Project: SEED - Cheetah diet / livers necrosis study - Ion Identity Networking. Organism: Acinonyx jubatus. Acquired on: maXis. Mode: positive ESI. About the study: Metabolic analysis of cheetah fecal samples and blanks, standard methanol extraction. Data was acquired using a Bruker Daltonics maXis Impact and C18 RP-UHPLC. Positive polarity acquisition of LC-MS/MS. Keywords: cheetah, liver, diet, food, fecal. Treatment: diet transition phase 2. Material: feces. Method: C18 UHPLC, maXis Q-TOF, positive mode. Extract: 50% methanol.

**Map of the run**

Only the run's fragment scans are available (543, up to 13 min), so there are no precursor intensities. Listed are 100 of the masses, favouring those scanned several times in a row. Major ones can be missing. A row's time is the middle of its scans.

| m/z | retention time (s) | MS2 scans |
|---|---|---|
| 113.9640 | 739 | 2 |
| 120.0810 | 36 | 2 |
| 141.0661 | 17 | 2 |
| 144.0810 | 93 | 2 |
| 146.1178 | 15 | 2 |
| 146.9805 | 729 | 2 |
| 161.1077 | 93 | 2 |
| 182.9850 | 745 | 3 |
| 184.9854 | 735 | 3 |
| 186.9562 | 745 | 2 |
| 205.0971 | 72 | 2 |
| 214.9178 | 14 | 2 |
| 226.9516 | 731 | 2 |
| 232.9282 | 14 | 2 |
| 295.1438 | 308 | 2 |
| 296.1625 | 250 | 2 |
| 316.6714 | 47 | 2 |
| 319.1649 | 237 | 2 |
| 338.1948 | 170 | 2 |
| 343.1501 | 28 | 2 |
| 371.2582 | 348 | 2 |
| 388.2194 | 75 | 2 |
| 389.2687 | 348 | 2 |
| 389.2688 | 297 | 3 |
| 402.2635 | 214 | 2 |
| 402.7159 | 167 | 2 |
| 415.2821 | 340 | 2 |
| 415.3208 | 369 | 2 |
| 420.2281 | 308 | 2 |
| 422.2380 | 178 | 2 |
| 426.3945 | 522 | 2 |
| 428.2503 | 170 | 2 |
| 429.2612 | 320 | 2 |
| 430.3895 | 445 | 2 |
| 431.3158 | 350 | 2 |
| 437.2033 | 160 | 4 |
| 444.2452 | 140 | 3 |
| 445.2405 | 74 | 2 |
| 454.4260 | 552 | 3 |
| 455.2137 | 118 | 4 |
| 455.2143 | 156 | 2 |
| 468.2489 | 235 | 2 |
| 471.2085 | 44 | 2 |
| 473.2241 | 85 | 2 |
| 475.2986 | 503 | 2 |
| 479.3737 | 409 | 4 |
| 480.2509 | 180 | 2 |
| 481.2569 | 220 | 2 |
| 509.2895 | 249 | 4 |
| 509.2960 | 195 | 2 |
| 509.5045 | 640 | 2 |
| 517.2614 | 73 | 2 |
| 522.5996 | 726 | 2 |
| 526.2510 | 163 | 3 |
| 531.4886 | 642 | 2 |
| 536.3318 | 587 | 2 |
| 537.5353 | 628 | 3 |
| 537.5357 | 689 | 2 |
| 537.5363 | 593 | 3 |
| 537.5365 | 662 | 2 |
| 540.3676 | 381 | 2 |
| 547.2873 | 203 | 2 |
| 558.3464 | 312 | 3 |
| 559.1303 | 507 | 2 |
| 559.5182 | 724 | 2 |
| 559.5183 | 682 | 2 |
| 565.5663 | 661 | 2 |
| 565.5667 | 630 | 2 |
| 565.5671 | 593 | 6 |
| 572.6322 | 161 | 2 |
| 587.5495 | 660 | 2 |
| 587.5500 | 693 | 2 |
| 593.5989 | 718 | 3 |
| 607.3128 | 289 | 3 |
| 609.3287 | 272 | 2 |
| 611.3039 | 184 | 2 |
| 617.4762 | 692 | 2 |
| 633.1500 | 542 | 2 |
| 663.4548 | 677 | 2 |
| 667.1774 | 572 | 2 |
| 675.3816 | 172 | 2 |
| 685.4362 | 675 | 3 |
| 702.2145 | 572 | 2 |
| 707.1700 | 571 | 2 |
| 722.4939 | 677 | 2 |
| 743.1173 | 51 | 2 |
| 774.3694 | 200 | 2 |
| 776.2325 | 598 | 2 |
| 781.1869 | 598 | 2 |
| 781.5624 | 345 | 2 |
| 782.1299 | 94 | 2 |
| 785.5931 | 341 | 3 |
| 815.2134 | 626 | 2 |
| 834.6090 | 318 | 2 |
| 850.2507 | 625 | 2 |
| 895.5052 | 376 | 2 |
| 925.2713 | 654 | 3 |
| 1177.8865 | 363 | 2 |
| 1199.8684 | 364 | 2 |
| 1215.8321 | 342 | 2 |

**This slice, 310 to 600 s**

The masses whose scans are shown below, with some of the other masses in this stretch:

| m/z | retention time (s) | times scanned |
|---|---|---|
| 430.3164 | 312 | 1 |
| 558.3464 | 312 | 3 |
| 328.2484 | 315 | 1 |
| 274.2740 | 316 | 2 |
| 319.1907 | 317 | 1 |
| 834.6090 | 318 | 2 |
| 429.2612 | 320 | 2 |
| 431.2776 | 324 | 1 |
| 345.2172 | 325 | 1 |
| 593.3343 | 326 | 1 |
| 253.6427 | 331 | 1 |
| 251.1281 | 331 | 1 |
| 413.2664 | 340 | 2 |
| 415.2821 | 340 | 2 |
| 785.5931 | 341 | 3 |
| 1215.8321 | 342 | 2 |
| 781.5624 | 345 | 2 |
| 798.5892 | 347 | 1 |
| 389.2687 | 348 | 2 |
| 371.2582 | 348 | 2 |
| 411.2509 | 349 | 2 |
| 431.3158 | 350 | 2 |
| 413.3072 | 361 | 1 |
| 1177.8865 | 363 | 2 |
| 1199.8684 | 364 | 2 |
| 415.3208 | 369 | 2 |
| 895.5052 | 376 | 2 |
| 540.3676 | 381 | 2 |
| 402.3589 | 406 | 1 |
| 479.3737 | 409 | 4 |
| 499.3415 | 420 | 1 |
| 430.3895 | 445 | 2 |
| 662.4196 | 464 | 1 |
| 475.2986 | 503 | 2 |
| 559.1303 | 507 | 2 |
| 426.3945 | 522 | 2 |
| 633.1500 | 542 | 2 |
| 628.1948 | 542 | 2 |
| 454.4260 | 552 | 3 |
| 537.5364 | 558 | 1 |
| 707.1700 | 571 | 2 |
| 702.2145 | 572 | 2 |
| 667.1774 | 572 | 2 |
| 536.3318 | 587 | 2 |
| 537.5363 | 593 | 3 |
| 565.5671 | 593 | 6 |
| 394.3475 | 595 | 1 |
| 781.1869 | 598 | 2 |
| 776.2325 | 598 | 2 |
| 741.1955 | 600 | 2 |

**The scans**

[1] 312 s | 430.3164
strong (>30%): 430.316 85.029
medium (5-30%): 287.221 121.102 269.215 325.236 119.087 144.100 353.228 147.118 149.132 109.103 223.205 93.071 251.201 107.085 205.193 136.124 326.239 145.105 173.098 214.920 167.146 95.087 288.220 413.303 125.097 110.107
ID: Ion formula probably C23H44NO6+. A better scan would help confirm this.

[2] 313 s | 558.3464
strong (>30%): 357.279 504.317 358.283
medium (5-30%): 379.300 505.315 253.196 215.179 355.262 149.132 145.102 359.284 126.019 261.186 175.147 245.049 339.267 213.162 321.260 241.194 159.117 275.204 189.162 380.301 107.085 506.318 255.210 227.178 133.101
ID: Ion formula probably C29H52NO7S+. (p = 0.65). Likely class: Steroids and steroid derivatives.
Peak assignments:
  m/z 107.085 C8H11+
  m/z 126.019 C5H4NO3+
  m/z 133.101 C10H13+
  m/z 145.102 C11H13+
  m/z 159.117 C12H15+
  m/z 215.179 C16H23+
  m/z 245.049 C10H13O5S+
  m/z 253.196 C19H25+
  m/z 261.186 C17H25O2+
  m/z 275.204 C15H31O2S+
  m/z 357.279 C24H37O2+
  m/z 379.300 C27H39O+
  m/z 504.317 C29H46NO4S+ (3 H2O lost)

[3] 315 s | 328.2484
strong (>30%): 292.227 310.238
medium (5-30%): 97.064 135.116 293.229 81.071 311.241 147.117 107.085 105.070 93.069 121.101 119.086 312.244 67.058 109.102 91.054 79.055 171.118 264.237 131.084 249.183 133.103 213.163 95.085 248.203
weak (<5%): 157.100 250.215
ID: Tentatively the lipid NAE 16:2;O2 (C18H33NO4, [M+H]+). (p = 0.64).
Peak assignments:
  m/z 81.071 C6H9+
  m/z 91.054 C7H7+
  m/z 95.085 C7H11+
  m/z 97.064 C6H9O+
  m/z 105.070 C8H9+
  m/z 107.085 C8H11+
  m/z 109.102 C8H13+
  m/z 119.086 C9H11+
  m/z 121.101 C9H13+
  m/z 135.116 C10H15+
  m/z 147.117 C11H15+
  m/z 157.100 C12H13+
  m/z 213.163 C16H21+
  m/z 292.227 C18H30NO2+ (2 H2O lost)
  m/z 310.238 C18H32NO3+ (H2O lost)

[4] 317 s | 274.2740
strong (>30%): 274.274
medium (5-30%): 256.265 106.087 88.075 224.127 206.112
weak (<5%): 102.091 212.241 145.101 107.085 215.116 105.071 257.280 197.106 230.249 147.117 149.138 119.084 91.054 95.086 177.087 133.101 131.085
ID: C16H36NO2+; most likely C16H35NO2 as [M+H]+. No structure assigned.

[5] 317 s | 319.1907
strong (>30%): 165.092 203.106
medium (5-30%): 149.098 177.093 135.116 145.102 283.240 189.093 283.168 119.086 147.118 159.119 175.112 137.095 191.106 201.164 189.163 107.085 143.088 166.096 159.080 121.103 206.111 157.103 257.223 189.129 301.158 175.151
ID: Ion formula C19H27O4+; adduct and structure open. A better scan would help confirm this.

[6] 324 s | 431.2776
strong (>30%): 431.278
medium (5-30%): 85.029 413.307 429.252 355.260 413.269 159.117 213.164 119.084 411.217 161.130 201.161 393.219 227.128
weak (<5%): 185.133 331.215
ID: Ion formula probably C24H40NaO5+. A better scan would help confirm this. (p = 0.87).
Peak assignments:
  m/z 85.029 C4H5O2+
  m/z 159.117 C12H15+
  m/z 185.133 C14H17+
  m/z 213.164 C16H21+
  m/z 227.128 C12H19O4+
  m/z 355.260 C22H36NaO2+ (C2H4O3 lost)
  m/z 431.278 precursor

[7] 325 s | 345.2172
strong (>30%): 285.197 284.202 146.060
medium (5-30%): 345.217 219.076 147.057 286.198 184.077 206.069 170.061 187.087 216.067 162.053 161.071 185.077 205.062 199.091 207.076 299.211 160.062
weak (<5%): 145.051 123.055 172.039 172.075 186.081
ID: C20H29N2O3+; most likely C20H28N2O3 as [M+H]+. No structure assigned. (p = 0.84).
Peak assignments:
  m/z 123.055 C6H7N2O+
  m/z 146.060 C9H8NO+
  m/z 161.071 C9H9N2O+
  m/z 170.061 C11H8NO+
  m/z 172.039 C10H6NO2+
  m/z 172.075 C11H10NO+
  m/z 184.077 C12H10NO+
  m/z 187.087 C11H11N2O+
  m/z 206.069 C10H10N2O3+•
  m/z 207.076 C10H11N2O3+
  m/z 284.202 C19H26NO+ (CH3NO2 lost)
  m/z 285.197 C18H25N2O+ (C2H4O2 lost)
  m/z 345.217 precursor

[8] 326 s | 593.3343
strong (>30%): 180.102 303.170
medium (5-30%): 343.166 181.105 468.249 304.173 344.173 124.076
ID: [M+H]+ of C33H44N4O6; best candidate, uncertain: Urobilinogen, CCC1=C(C)C(Cc2[nH]c(Cc3[nH]c(CC4NC(=O)C(C)=C4CC)c(C)c3CCC(=O)O)c(CCC(=O)O)c2C)NC1=O. (p = 0.65). Likely class: Tetrapyrroles and derivatives.
Peak assignments:
  m/z 124.076 C7H10NO+
  m/z 180.102 C10H14NO2+
  m/z 303.170 C17H23N2O3+
  m/z 343.166 C19H23N2O4+
  m/z 468.249 C26H34N3O5+
Ranked candidates for C33H44N4O6 [M+H]+:
  Urobilinogen, CCC1=C(C)C(Cc2[nH]c(Cc3[nH]c(CC4NC(=O)C(C)=C4CC)c(C)c3CCC(=O)O)c(CCC(=O)O)c2C)NC1=O (65%)
  CCC1=C(C)C(Cc2[nH]c(Cc3[nH]c(CC4NC(=O)C(CC)=C4C)c(C)c3CCC(=O)O)c(CCC(=O)O)c2C)NC1=O (6%)
  other (29%)

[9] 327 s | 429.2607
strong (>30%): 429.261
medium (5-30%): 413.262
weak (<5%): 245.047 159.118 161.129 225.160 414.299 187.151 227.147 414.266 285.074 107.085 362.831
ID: Ion formula C24H38NaO5+; adduct and structure open. A better scan would help confirm this.

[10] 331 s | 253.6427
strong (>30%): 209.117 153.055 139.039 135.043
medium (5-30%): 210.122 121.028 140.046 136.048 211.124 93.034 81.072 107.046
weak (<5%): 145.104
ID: Unknown.

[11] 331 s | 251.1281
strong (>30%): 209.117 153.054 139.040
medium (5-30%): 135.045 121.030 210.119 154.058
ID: C14H19O4+; most likely C14H18O4 as [M+H]+. No structure assigned. (p = 0.79).
Peak assignments:
  m/z 135.045 C8H7O2+
  m/z 139.040 C7H7O3+
  m/z 153.054 C8H9O3+ (C6H10O lost)
  m/z 209.117 C12H17O3+ (C2H2O lost)

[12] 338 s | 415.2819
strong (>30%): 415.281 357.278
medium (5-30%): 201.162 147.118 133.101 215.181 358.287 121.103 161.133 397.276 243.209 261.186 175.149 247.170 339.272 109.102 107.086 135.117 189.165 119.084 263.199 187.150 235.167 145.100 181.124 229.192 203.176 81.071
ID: Level 3: C24H40O4 | [M+Na]+ | ChenoDeoxyCholic acid or isomer | CC(CCC(=O)O)C1CCC2C3C(O)CC4CC(O)CCC4(C)C3CCC12C Ambiguous: Deoxycholic acid (CC(CCC(=O)O)C1CCC2C3CCC4CC(O)CCC4(C)C3CC(O)C12C) fits too.
Peak assignments:
  m/z 107.086 C8H11+
  m/z 109.102 C8H13+
  m/z 133.101 C10H13+
  m/z 135.117 C10H15+
  m/z 147.118 C11H15+
  m/z 161.133 C12H17+
  m/z 175.149 C13H19+
  m/z 189.165 C14H21+
  m/z 247.170 C16H23O2+
  m/z 357.278 C22H38NaO2+ (C2H2O2 lost)
  m/z 358.287 C24H38O2+•
  m/z 415.281 precursor

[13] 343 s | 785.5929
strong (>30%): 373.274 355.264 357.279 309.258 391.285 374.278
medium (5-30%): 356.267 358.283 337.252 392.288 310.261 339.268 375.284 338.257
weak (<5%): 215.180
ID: Appears at about the same time as scan 12, and the two masses fit one molecule, C24H40O4, as [M+Na]+ there and [2M+H]+ here. So this ion is probably C48H81O8+.
Peak assignments:
  m/z 215.180 C16H23+
  m/z 309.258 C23H33+
  m/z 337.252 C24H33O+
  m/z 339.268 C24H35O+
  m/z 355.264 C24H35O2+
  m/z 357.279 C24H37O2+
  m/z 373.274 C24H37O3+
  m/z 391.285 C24H39O4+

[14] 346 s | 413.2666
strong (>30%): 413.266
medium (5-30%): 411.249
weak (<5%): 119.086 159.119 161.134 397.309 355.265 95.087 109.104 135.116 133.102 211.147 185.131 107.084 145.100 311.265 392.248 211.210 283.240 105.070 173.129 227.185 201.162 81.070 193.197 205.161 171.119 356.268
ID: C24H38NaO4+; most likely C24H38O4 as [M+Na]+. No structure assigned.

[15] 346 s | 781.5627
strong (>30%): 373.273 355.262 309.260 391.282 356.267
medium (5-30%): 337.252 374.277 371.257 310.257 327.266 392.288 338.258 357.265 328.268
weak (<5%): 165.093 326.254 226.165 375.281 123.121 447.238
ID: Putatively 12-Ketolithocholic acid (C24H38O4, [2M+H]+): CC(CCC(=O)O)C1CCC2C3CCC4CC(O)CCC4(C)C3CC(=O)C12C.
Peak assignments:
  m/z 337.252 C24H33O+
  m/z 373.273 C24H37O3+

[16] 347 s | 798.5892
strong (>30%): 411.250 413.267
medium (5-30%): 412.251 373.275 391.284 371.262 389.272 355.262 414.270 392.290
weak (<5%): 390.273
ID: Comes out with scan 15, and together they fit one molecule, C24H38O4, as [2M+H]+ there and [2M+NH4]+ here. The ion is then C48H80NO8+.

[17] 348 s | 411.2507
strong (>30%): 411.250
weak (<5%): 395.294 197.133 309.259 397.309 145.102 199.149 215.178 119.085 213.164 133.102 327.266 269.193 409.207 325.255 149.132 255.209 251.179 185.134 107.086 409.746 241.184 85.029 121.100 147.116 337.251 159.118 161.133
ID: Ion formula probably C24H36NaO4+. (p = 0.78).
Peak assignments:
  m/z 85.029 C4H5O2+
  m/z 107.086 C8H11+
  m/z 133.102 C10H13+
  m/z 145.102 C11H13+
  m/z 161.133 C12H17+
  m/z 185.134 C14H17+
  m/z 197.133 C15H17+
  m/z 199.149 C15H19+
  m/z 213.164 C16H21+
  m/z 251.179 C19H23+
  m/z 309.259 C23H33+
  m/z 327.266 C21H36NaO+ (C3O3 lost)
  m/z 337.251 C22H34NaO+ (C2H2O3 lost)
  m/z 411.250 precursor

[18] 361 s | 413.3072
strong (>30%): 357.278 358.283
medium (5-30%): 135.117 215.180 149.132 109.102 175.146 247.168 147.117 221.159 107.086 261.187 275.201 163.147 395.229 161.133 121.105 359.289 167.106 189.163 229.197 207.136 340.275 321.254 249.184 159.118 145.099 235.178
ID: Small ions: 161.133 C12H17+, 159.118 C12H15+, 149.132 C11H17+, 147.117 C11H15+, 135.117 C10H15+, 109.102 C8H13+, 107.086 C8H11+.

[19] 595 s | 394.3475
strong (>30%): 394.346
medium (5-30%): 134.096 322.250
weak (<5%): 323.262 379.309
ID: [M+H]+ of C28H43N; best candidate, uncertain: DODPA, CC(C)(C)CC(C)(C)c1ccc(Nc2ccc(C(C)(C)CC(C)(C)C)cc2)cc1. (p = 0.69). Likely class: Benzene and substituted derivatives.
Peak assignments:
  m/z 134.096 C9H12N+
  m/z 323.262 C23H33N+•
  m/z 394.346 precursor
Ranked candidates for C28H43N [M+H]+:
  DODPA, CC(C)(C)CC(C)(C)c1ccc(Nc2ccc(C(C)(C)CC(C)(C)C)cc2)cc1 (69%)
  other (31%)

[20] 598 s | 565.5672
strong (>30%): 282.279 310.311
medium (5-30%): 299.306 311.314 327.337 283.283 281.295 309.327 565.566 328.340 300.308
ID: [M+H]+ of C36H72N2O2; probably N-[2-(hexadecanoylamino)ethyl]octadecanamide, CCCCCCCCCCCCCCCCCC(=O)NCCNC(=O)CCCCCCCCCCCCCCC or a near isomer. (p = 0.73). Likely class: Fatty Acyls.
Peak assignments:
  m/z 281.295 C18H37N2+
  m/z 282.279 C18H36NO+
  m/z 299.306 C18H39N2O+
  m/z 309.327 C20H41N2+
  m/z 310.311 C20H40NO+
  m/z 327.337 C20H43N2O+
  m/z 565.566 precursor

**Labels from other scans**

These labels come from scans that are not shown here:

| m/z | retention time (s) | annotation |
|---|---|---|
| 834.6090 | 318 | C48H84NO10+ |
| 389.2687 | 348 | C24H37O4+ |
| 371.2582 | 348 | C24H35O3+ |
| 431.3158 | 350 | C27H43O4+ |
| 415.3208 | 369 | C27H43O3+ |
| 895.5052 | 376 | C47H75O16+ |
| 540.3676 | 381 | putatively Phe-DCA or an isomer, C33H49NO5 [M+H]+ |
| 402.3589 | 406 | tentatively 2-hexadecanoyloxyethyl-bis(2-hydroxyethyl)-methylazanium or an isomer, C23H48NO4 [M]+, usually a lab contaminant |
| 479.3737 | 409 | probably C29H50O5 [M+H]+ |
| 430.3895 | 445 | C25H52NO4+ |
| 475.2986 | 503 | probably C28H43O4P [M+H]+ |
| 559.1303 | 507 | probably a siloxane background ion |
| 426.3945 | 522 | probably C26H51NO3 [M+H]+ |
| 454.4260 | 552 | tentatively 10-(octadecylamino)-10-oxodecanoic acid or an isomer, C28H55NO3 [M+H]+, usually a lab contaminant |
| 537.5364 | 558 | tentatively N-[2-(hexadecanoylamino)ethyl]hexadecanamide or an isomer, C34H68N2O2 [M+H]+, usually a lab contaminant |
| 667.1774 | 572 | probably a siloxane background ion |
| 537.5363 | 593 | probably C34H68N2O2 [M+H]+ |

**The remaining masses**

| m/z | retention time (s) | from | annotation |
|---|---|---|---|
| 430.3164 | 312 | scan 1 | tentatively C23H44NO6+ |
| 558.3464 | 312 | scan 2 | tentatively C29H52NO7S+ |
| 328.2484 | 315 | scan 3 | tentatively NAE 16:2;O2, C18H33NO4 [M+H]+ |
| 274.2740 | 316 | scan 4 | probably C16H35NO2 [M+H]+ |
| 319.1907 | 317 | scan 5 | probably C19H27O4+ |
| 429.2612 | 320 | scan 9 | probably C24H38NaO5+ |
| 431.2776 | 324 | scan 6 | tentatively C24H40NaO5+ |
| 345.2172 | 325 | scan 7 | probably C20H28N2O3 [M+H]+ |
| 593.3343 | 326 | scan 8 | tentatively Urobilinogen, C33H44N4O6 [M+H]+ |
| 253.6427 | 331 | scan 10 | unlabelled |
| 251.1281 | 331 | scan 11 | probably C14H18O4 [M+H]+ |
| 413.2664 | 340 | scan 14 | probably C24H38O4 [M+Na]+ |
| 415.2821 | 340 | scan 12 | tentatively ChenoDeoxyCholic acid or an isomer, C24H40O4 [M+Na]+ |
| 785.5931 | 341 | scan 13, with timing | probably [2M+H]+ of the molecule that gives 415.2821 (tentatively ChenoDeoxyCholic acid or an isomer) |
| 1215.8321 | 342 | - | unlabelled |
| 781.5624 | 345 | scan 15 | putatively 12-Ketolithocholic acid, C24H38O4 [2M+H]+ |
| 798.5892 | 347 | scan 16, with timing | probably [2M+NH4]+ of the molecule that gives 781.5624 (putatively 12-Ketolithocholic acid) |
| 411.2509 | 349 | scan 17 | tentatively C24H36NaO4+ |
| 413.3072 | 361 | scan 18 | unlabelled |
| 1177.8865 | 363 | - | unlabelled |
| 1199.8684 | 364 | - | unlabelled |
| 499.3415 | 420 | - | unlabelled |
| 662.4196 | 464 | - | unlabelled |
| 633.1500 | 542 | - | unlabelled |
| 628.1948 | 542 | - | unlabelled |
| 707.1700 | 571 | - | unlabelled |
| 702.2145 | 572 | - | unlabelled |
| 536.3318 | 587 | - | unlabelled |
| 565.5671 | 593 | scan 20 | likely N-[2-(hexadecanoylamino)ethyl]octadecanamide or an isomer, C36H72N2O2 [M+H]+, usually a lab contaminant |
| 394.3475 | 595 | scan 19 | tentatively DODPA, C28H43N [M+H]+, usually a lab contaminant |
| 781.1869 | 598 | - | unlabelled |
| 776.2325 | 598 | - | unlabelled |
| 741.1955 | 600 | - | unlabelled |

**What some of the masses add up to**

- At 340 s, 2 masses probably come from one molecule, tentatively ChenoDeoxyCholic acid or an isomer (C24H40O4): 415.2821 [M+Na]+ and 785.5931 [2M+H]+.
- At 345 s, 2 masses probably come from one molecule, putatively 12-Ketolithocholic acid (C24H38O4): 781.5624 [2M+H]+ and 798.5892 [2M+NH4]+.